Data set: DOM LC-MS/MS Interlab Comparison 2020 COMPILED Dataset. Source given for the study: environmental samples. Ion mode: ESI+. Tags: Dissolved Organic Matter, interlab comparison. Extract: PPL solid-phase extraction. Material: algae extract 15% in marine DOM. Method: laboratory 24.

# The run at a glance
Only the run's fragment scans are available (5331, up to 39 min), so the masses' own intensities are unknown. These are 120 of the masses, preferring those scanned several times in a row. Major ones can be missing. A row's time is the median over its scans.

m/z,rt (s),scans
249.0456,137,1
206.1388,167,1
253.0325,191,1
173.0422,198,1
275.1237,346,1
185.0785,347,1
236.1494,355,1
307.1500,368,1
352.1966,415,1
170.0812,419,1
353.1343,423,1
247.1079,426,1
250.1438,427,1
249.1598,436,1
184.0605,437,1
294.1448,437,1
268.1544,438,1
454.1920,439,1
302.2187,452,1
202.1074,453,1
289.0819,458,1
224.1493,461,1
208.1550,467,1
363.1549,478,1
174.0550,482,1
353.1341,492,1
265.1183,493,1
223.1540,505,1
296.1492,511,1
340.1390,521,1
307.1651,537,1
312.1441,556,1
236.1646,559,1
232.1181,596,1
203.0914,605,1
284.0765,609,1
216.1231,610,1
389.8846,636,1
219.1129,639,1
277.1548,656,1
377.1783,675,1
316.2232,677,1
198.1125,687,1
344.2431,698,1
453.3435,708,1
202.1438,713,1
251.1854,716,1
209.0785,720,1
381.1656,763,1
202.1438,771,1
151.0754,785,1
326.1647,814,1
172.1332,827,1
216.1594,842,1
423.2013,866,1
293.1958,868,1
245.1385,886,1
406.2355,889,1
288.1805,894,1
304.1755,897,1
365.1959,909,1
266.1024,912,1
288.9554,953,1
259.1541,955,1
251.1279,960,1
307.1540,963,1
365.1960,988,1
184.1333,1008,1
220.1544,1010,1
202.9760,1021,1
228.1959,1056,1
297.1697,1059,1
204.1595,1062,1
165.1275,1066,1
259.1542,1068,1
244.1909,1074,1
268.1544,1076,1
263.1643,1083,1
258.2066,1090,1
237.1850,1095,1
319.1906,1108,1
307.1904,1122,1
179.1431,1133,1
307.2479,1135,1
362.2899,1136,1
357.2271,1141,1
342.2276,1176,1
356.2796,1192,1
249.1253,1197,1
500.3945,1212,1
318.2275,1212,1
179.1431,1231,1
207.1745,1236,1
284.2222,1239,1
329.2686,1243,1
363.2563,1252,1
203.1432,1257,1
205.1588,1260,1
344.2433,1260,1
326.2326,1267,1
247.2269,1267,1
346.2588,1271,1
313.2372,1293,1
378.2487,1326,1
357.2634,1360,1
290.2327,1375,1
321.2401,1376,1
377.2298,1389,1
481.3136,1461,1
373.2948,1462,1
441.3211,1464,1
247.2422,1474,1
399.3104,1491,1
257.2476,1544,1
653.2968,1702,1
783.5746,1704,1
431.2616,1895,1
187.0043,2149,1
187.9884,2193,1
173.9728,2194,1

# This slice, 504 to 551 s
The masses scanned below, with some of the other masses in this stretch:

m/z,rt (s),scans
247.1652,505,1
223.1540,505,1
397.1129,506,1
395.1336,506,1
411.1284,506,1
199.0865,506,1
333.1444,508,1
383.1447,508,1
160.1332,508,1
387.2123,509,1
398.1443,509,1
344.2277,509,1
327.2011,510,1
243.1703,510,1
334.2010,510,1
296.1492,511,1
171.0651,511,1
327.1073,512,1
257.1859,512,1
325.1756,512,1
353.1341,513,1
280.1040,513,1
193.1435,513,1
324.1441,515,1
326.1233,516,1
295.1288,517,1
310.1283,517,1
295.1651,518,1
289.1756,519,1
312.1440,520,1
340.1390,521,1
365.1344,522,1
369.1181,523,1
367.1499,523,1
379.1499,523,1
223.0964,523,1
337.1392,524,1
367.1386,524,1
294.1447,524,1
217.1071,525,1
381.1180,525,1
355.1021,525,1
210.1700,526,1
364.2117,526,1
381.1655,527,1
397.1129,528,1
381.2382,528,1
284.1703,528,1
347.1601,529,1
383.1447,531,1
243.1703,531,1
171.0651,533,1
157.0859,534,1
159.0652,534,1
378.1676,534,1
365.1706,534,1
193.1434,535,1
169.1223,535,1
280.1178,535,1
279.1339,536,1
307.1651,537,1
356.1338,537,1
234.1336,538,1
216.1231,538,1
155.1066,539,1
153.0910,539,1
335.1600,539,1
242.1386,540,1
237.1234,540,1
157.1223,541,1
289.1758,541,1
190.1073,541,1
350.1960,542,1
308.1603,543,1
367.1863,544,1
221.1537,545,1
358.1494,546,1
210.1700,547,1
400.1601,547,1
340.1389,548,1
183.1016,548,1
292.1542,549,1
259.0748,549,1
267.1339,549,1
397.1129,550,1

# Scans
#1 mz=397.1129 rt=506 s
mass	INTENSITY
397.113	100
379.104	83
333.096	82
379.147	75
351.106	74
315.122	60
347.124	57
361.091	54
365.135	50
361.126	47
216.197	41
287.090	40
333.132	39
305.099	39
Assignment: Best ion formula, uncertain: C18H21O10+. This spectrum alone may not be enough to confirm it.

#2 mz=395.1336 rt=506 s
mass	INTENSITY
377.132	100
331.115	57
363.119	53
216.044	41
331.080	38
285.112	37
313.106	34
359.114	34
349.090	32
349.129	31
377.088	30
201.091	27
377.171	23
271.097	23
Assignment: Ion C19H23O9+, likely [M+H]+ of C19H22O9; structure open.

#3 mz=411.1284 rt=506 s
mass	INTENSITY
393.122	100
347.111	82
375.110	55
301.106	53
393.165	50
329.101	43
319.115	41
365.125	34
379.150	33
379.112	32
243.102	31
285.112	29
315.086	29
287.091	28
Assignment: Ion C19H23O10+, likely [M+H]+ of C19H22O10; structure open.

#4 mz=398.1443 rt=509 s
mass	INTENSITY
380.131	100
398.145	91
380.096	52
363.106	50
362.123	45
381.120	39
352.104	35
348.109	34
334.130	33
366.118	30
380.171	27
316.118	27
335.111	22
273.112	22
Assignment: Best ion formula, uncertain: C18H24NO9+.

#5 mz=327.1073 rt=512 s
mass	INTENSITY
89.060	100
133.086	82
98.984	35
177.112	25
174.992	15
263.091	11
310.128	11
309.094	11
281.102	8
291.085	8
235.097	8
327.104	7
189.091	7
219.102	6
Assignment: Ion C15H19O8+, likely [M+H]+ of C15H18O8; structure open.
Peaks:
  89.060 C4H9O2+
  133.086 C6H13O3+
  189.091 C12H13O2+
  219.102 C13H15O3+
  235.097 C13H15O4+
  263.091 C14H15O5+
  281.102 C14H17O6+

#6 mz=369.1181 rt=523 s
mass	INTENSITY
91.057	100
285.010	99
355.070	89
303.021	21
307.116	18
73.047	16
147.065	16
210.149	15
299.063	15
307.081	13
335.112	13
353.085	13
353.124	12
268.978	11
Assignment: Likely siloxane background ion.

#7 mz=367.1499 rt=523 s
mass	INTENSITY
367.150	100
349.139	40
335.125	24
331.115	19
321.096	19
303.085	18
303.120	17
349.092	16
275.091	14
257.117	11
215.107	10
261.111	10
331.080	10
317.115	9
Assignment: Best ion formula, uncertain: C17H23N2O7+. Another ion of the same compound would help confirm this.
Peaks:
  215.107 C14H15O2+
  257.117 C16H17O3+
  335.125 C16H19N2O6+
  349.139 C17H21N2O6+
  367.150 C17H23N2O7+ precursor

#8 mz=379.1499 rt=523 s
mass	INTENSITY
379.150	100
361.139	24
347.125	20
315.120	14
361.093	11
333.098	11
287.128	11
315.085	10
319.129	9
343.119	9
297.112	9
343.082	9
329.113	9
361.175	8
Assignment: Losses from the precursor: H2O to 361.139, CH4O to 347.125, C2H4O2 to 319.129. Formula candidates: C18H23N2O7+, score 0.89. The first would be C18H22N2O7 as [M+H]+. If C18H23N2O7+: fragments: 361.139 C18H21N2O6+, 347.125 C17H19N2O6+, 333.098 C17H17O7+, 329.113 C17H17N2O5+, 319.129 C16H19N2O5+, 315.120 C13H19N2O7+, 287.128 C17H19O4+. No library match.

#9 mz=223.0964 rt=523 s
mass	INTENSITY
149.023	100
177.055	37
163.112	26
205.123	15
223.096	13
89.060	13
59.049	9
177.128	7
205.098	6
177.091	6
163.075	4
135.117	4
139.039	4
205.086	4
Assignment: [M+H]+ of C12H14O4; a weak lead is Diethyl phthalate, CCOC(=O)c1ccccc1C(=O)OCC or something close to it.
Peaks:
  59.049 C3H7O+
  89.060 C4H9O2+
  149.023 C8H5O3+
  163.075 C10H11O2+
  177.055 C10H9O3+
  177.091 C11H13O2+
  223.096 C12H15O4+ precursor
Possible structures for C12H14O4 [M+H]+ (probability):
  Diethyl phthalate, CCOC(=O)c1ccccc1C(=O)OCC: 0.23
  not listed: 0.77

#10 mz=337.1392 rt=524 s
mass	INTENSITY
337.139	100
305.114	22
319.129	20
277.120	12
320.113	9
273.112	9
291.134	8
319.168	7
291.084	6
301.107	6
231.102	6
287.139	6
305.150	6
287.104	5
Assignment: Best ion formula, uncertain: C16H21N2O6+.
Peaks:
  231.102 C14H15O3+
  287.104 C15H15N2O4+
  291.134 C15H19N2O4+
  305.114 C15H17N2O5+
  319.129 C16H19N2O5+
  320.113 C16H18NO6+
  337.139 C16H21N2O6+ precursor

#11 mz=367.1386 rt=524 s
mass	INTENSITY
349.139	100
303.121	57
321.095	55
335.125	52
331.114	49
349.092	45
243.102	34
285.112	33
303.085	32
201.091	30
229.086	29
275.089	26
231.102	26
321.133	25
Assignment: Ion formula C18H23O8+; adduct and structure open. A better scan would help confirm this.

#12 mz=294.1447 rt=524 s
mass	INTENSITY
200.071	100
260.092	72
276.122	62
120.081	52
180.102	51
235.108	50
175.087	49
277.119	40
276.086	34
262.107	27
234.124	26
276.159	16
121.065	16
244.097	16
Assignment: Ion C14H20N3O4+, likely [M+H]+ of C14H19N3O4; structure open. Likely class: Carboxylic acids and derivatives.
Peaks:
  120.081 C8H10N+
  121.065 C8H9O+
  175.087 C10H11N2O+
  180.102 C10H14NO2+
  200.071 C12H10NO2+
  234.124 C12H16N3O2+
  235.108 C12H15N2O3+
  277.119 C14H17N2O4+
Possible structures for C14H19N3O4 [M+H]+ (probability):
  COC(=O)C(Cc1ccccc1)NC(=O)C(N)CC(N)=O (in silico): 0.23
  not listed: 0.77

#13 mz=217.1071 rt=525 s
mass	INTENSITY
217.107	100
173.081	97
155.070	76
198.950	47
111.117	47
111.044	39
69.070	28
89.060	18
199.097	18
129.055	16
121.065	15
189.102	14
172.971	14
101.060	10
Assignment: Losses from the precursor: H2O to 199.097. By mass alone: 173.081 C8H13O4+, 155.070 C8H11O3+, 129.055 C6H9O3+, 111.117 C8H15+, 111.044 C6H7O2+, 101.060 C5H9O2+, 89.060 C4H9O2+, 69.070 C5H9+. Often a marker: 89.060 (polyethylene glycol unit); isomers are possible. No formula scored well. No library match.

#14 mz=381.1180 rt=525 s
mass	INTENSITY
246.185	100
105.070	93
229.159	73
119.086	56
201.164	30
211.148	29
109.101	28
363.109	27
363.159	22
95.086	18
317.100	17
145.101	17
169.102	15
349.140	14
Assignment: Ion C18H21O9+, likely [M+H]+ of C18H20O9; structure open. A better scan would help confirm this.
Peaks:
  95.086 C7H11+
  105.070 C8H9+
  109.101 C8H13+
  119.086 C9H11+
  145.101 C11H13+
  169.102 C13H13+
  363.109 C18H19O8+

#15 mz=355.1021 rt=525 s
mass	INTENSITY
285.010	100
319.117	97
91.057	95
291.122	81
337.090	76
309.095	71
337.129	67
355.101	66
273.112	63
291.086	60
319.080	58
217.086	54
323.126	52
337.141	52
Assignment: Losses from the precursor: 2 H2O to 319.080, CH2O2 + H2O to 291.086. No formula scored well. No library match.

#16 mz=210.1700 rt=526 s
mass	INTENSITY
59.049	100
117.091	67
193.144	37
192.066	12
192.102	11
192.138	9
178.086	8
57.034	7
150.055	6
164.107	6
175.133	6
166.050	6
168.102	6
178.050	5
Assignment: Ion C9H24NO4+, likely [M+NH4]+ of C9H20O4; structure open. Likely class: Organooxygen compounds. A better scan would help confirm this.
Peaks:
  57.034 C3H5O+
  59.049 C3H7O+
  117.091 C6H13O2+
  175.133 C9H19O3+
  193.144 C9H21O4+

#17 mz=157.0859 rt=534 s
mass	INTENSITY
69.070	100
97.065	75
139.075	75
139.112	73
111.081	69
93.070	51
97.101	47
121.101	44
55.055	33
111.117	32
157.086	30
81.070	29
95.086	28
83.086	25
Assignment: Ion formula C8H13O3+; adduct and structure open.
Peaks:
  55.055 C4H7+
  69.070 C5H9+
  81.070 C6H9+
  83.086 C6H11+
  93.070 C7H9+
  95.086 C7H11+
  97.065 C6H9O+
  111.081 C7H11O+
  139.075 C8H11O2+
  157.086 C8H13O3+ precursor

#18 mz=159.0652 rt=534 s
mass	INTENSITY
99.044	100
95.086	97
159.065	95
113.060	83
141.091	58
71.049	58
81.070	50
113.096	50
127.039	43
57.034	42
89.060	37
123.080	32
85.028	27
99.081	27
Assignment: Formula only (level 4): ion C7H11O4+; adduct uncertain.
Peaks:
  57.034 C3H5O+
  71.049 C4H7O+
  81.070 C6H9+
  85.028 C4H5O2+
  89.060 C4H9O2+
  99.044 C5H7O2+
  113.060 C6H9O2+
  127.039 C6H7O3+
  159.065 C7H11O4+ precursor

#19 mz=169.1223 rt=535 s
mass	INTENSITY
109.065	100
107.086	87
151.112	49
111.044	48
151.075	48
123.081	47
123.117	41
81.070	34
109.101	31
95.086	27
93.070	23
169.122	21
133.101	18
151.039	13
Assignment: Ion formula C10H17O2+; adduct and structure open.
Peaks:
  81.070 C6H9+
  93.070 C7H9+
  95.086 C7H11+
  107.086 C8H11+
  109.065 C7H9O+
  109.101 C8H13+
  111.044 C6H7O2+
  123.081 C8H11O+
  123.117 C9H15+
  133.101 C10H13+
  151.112 C10H15O+
  169.122 C10H17O2+ precursor

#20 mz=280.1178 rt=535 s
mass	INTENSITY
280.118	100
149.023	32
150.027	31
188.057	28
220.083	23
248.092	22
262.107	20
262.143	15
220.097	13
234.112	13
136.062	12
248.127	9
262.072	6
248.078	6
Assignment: Losses from the precursor: H2O to 262.107, CH4O to 248.092, CH2O2 to 234.112, C2H4O2 to 220.097. By mass alone: 136.062 C5H6N5+. Often a marker: 136.062 (protonated adenine); isomers are possible. No formula scored well. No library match.

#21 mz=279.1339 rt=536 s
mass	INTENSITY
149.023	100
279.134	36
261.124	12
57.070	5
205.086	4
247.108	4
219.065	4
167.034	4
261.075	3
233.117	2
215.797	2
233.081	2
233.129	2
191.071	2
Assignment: Ion formula C14H19N2O4+; adduct and structure open.
Peaks:
  57.070 C4H9+
  149.023 C8H5O3+
  205.086 C12H13O3+
  219.065 C12H11O4+
  247.108 C13H15N2O3+
  261.124 C14H17N2O3+
  279.134 C14H19N2O4+ precursor

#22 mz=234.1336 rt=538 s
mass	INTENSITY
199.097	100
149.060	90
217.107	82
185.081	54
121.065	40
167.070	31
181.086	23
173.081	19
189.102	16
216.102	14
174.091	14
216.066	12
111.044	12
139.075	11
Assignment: Ion C10H20NO5+, likely [M+NH4]+ of C10H16O5; structure open.
Peaks:
  111.044 C6H7O2+
  121.065 C8H9O+
  139.075 C8H11O2+
  149.060 C9H9O2+
  167.070 C9H11O3+
  173.081 C8H13O4+
  181.086 C10H13O3+
  185.081 C9H13O4+
  199.097 C10H15O4+
  217.107 C10H17O5+

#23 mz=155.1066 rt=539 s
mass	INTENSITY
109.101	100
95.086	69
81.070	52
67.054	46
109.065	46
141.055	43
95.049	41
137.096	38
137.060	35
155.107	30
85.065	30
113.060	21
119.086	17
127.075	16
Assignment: Ion C9H15O2+, likely [M+H]+ of C9H14O2; structure open.
Peaks:
  67.054 C5H7+
  81.070 C6H9+
  85.065 C5H9O+
  95.049 C6H7O+
  95.086 C7H11+
  109.065 C7H9O+
  109.101 C8H13+
  113.060 C6H9O2+
  119.086 C9H11+
  127.075 C7H11O2+
  137.096 C9H13O+
  155.107 C9H15O2+ precursor
Possible structures for C9H14O2 [M+H]+ (probability):
  5-pent-1-enyloxolan-2-one, CCCC=CC1CCC(=O)O1: 0.18
  not listed: 0.82

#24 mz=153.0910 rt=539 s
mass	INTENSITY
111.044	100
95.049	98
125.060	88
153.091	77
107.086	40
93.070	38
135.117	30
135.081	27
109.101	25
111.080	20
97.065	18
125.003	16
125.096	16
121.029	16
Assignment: Ion formula C9H13O2+; adduct and structure open.
Peaks:
  93.070 C7H9+
  95.049 C6H7O+
  97.065 C6H9O+
  107.086 C8H11+
  109.101 C8H13+
  111.044 C6H7O2+
  111.080 C7H11O+
  125.060 C7H9O2+
  125.096 C8H13O+
  135.081 C9H11O+
  153.091 C9H13O2+ precursor

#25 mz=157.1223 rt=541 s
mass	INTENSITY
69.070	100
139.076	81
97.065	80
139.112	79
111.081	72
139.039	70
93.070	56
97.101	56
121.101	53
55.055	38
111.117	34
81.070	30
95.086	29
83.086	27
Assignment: Ion C9H17O2+, likely [M+H]+ of C9H16O2; structure open.
Peaks:
  55.055 C4H7+
  69.070 C5H9+
  81.070 C6H9+
  83.086 C6H11+
  93.070 C7H9+
  95.086 C7H11+
  97.065 C6H9O+
  97.101 C7H13+
  111.081 C7H11O+
  111.117 C8H15+
  121.101 C9H13+
  139.112 C9H15O+

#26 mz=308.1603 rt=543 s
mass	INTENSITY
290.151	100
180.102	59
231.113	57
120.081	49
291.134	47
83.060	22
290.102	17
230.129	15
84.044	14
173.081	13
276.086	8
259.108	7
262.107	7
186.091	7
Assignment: Ion C15H22N3O4+, likely [M+H]+ of C15H21N3O4; structure open. Likely class: Carboxylic acids and derivatives.
Peaks:
  83.060 C4H7N2+
  84.044 C4H6NO+
  120.081 C8H10N+
  173.081 C8H13O4+
  180.102 C10H14NO2+
  186.091 C12H12NO+
  230.129 C13H16N3O+
  231.113 C13H15N2O2+
  259.108 C14H15N2O3+
  262.107 C14H16NO4+
  290.151 C15H20N3O3+
  291.134 C15H19N2O4+
Possible structures for C15H21N3O4 [M+H]+ (probability):
  COC(=O)C(Cc1ccccc1)NC(=O)C(N)CCC(N)=O (in silico): 0.16
  not listed: 0.84

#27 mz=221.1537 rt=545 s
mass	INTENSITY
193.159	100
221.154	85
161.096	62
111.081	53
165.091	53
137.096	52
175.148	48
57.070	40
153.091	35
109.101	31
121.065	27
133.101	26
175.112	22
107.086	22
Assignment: Ion formula C14H21O2+; adduct and structure open.
Peaks:
  57.070 C4H9+
  107.086 C8H11+
  109.101 C8H13+
  111.081 C7H11O+
  121.065 C8H9O+
  133.101 C10H13+
  137.096 C9H13O+
  153.091 C9H13O2+
  161.096 C11H13O+
  165.091 C10H13O2+
  175.112 C12H15O+
  175.148 C13H19+
  193.159 C13H21O+
  221.154 C14H21O2+ precursor

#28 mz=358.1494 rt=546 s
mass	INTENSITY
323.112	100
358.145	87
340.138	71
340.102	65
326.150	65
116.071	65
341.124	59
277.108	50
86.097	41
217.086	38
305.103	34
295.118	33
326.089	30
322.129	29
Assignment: Ion formula C16H24NO8+; adduct and structure open. Another ion of the same compound would help confirm this.
Peaks:
  86.097 C5H12N+
  116.071 C5H10NO2+
  217.086 C13H13O3+
  277.108 C15H17O5+
  295.118 C15H19O6+
  305.103 C16H17O6+
  322.129 C16H20NO6+
  323.112 C16H19O7+
  341.124 C16H21O8+

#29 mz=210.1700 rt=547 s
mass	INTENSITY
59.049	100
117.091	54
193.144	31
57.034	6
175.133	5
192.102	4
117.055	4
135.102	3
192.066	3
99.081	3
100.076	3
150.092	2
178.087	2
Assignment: Ion C9H24NO4+, likely [M+NH4]+ of C9H20O4; structure open. Likely class: Organooxygen compounds.
Peaks:
  57.034 C3H5O+
  59.049 C3H7O+
  117.091 C6H13O2+
  175.133 C9H19O3+
  193.144 C9H21O4+

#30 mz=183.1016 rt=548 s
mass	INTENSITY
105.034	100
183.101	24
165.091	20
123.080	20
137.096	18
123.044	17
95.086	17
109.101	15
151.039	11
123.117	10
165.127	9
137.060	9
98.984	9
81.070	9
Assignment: Ion C10H15O3+, likely [M+H]+ of C10H14O3; structure open.
Peaks:
  81.070 C6H9+
  95.086 C7H11+
  105.034 C7H5O+
  109.101 C8H13+
  123.044 C7H7O2+
  123.080 C8H11O+
  137.060 C8H9O2+
  137.096 C9H13O+
  165.091 C10H13O2+
  183.101 C10H15O3+ precursor

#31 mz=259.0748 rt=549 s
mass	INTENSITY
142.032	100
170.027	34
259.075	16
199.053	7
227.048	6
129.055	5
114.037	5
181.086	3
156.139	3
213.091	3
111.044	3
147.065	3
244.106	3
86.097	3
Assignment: Ion C10H15N2O4S+, likely [M+H]+ of C10H14N2O4S; structure open. Likely class: Carboxylic acids and derivatives.
Peaks:
  114.037 C5H8NS+
  129.055 C6H9O3+
  142.032 C6H8NOS+
  170.027 C7H8NO2S+
  199.053 C8H11N2O2S+
  227.048 C9H11N2O3S+
  259.075 C10H15N2O4S+ precursor

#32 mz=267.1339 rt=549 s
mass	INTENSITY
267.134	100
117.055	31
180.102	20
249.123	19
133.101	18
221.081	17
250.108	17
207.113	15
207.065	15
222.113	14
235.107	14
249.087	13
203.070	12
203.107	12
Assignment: Best ion formula, uncertain: C13H19N2O4+.
Peaks:
  117.055 C5H9O3+
  133.101 C10H13+
  180.102 C10H14NO2+
  203.070 C12H11O3+
  207.065 C11H11O4+
  207.113 C11H15N2O2+
  221.081 C12H13O4+
  222.113 C12H16NO3+
  235.107 C12H15N2O3+
  249.123 C13H17N2O3+
  250.108 C13H16NO4+
  267.134 C13H19N2O4+ precursor

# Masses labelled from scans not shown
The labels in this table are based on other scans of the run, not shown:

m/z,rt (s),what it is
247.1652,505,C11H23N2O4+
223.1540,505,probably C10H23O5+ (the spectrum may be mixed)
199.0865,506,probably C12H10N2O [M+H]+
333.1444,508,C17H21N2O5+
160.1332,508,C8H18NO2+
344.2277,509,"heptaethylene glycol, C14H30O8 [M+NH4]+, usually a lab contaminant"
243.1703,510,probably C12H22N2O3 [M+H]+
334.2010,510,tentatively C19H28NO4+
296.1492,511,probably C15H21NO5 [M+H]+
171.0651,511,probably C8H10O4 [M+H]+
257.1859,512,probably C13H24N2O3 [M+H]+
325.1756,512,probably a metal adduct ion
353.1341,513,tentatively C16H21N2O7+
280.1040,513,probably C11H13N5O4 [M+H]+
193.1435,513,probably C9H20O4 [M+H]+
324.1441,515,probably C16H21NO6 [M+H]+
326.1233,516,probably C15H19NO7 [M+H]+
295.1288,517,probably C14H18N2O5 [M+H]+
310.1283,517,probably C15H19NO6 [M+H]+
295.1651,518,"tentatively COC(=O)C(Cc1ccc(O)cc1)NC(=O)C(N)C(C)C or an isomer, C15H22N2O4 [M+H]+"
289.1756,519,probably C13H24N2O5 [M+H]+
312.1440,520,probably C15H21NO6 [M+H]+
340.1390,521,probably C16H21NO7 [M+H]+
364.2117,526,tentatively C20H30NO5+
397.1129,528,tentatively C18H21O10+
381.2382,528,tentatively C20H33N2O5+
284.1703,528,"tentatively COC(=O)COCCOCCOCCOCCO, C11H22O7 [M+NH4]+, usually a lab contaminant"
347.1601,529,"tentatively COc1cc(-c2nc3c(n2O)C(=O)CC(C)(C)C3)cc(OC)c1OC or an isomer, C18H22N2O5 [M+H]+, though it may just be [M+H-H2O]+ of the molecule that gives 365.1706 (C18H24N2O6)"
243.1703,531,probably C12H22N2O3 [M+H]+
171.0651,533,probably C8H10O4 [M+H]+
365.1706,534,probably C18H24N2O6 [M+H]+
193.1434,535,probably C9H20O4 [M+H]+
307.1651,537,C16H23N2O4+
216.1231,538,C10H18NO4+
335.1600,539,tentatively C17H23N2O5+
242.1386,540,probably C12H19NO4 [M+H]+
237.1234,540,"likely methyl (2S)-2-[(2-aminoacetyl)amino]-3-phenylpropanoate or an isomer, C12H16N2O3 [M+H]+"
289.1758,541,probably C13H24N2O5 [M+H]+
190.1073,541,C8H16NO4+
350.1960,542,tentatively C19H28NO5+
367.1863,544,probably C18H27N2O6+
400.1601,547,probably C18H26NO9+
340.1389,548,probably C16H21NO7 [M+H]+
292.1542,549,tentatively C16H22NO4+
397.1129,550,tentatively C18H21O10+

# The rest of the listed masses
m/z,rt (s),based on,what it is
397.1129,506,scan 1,tentatively C18H21O10+
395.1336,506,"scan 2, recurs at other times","probably C19H22O9 [M+H]+ (perhaps background, or a peak's tail)"
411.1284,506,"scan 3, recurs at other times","probably C19H22O10 [M+H]+ (perhaps background, or a peak's tail)"
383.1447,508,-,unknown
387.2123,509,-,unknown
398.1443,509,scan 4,tentatively C18H24NO9+
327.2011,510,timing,"probably [M+H]+ of the molecule that gives 344.2277 (heptaethylene glycol), usually a lab contaminant"
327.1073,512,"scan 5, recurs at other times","probably C15H18O8 [M+H]+ (perhaps background, or a peak's tail)"
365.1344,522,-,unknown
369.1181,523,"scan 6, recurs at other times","probably a siloxane background ion (perhaps background, or a peak's tail)"
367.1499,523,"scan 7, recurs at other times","tentatively C17H23N2O7+ (perhaps background, or a peak's tail)"
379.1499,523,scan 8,unknown
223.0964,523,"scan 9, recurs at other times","tentatively Diethyl phthalate or an isomer, C12H14O4 [M+H]+, usually a lab contaminant (perhaps background, or a peak's tail)"
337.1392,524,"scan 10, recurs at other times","tentatively C16H21N2O6+ (perhaps background, or a peak's tail)"
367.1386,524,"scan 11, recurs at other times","probably C18H23O8+ (perhaps background, or a peak's tail)"
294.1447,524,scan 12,probably C14H19N3O4 [M+H]+
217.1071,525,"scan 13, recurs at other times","unknown (perhaps background, or a peak's tail)"
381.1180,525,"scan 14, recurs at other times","probably C18H20O9 [M+H]+ (perhaps background, or a peak's tail)"
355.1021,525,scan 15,unknown
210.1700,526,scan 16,probably C9H20O4 [M+NH4]+
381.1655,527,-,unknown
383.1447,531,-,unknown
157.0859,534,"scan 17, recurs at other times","C8H13O3+ (perhaps background, or a peak's tail)"
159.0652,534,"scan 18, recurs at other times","C7H11O4+ (perhaps background, or a peak's tail)"
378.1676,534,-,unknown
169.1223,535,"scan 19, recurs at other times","C10H17O2+ (perhaps background, or a peak's tail)"
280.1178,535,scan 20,unknown
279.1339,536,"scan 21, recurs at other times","C14H19N2O4+ (perhaps background, or a peak's tail)"
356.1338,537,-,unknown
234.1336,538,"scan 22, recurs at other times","probably C10H16O5 [M+NH4]+ (perhaps background, or a peak's tail)"
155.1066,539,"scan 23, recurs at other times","probably C9H14O2 [M+H]+ (perhaps background, or a peak's tail)"
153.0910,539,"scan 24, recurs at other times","C9H13O2+ (perhaps background, or a peak's tail)"
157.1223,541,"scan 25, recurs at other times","probably C9H16O2 [M+H]+ (perhaps background, or a peak's tail)"
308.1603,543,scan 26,probably C15H21N3O4 [M+H]+
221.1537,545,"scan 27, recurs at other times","C14H21O2+ (perhaps background, or a peak's tail)"
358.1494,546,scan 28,probably C16H24NO8+
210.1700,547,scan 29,probably C9H20O4 [M+NH4]+
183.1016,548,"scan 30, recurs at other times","probably C10H14O3 [M+H]+ (perhaps background, or a peak's tail)"
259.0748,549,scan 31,probably C10H14N2O4S [M+H]+
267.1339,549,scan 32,tentatively C13H19N2O4+

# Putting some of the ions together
- At 509 s, 2 masses probably come from one molecule, heptaethylene glycol (C14H30O8), usually a lab contaminant: 344.2277 [M+NH4]+ and 327.2011 [M+H]+.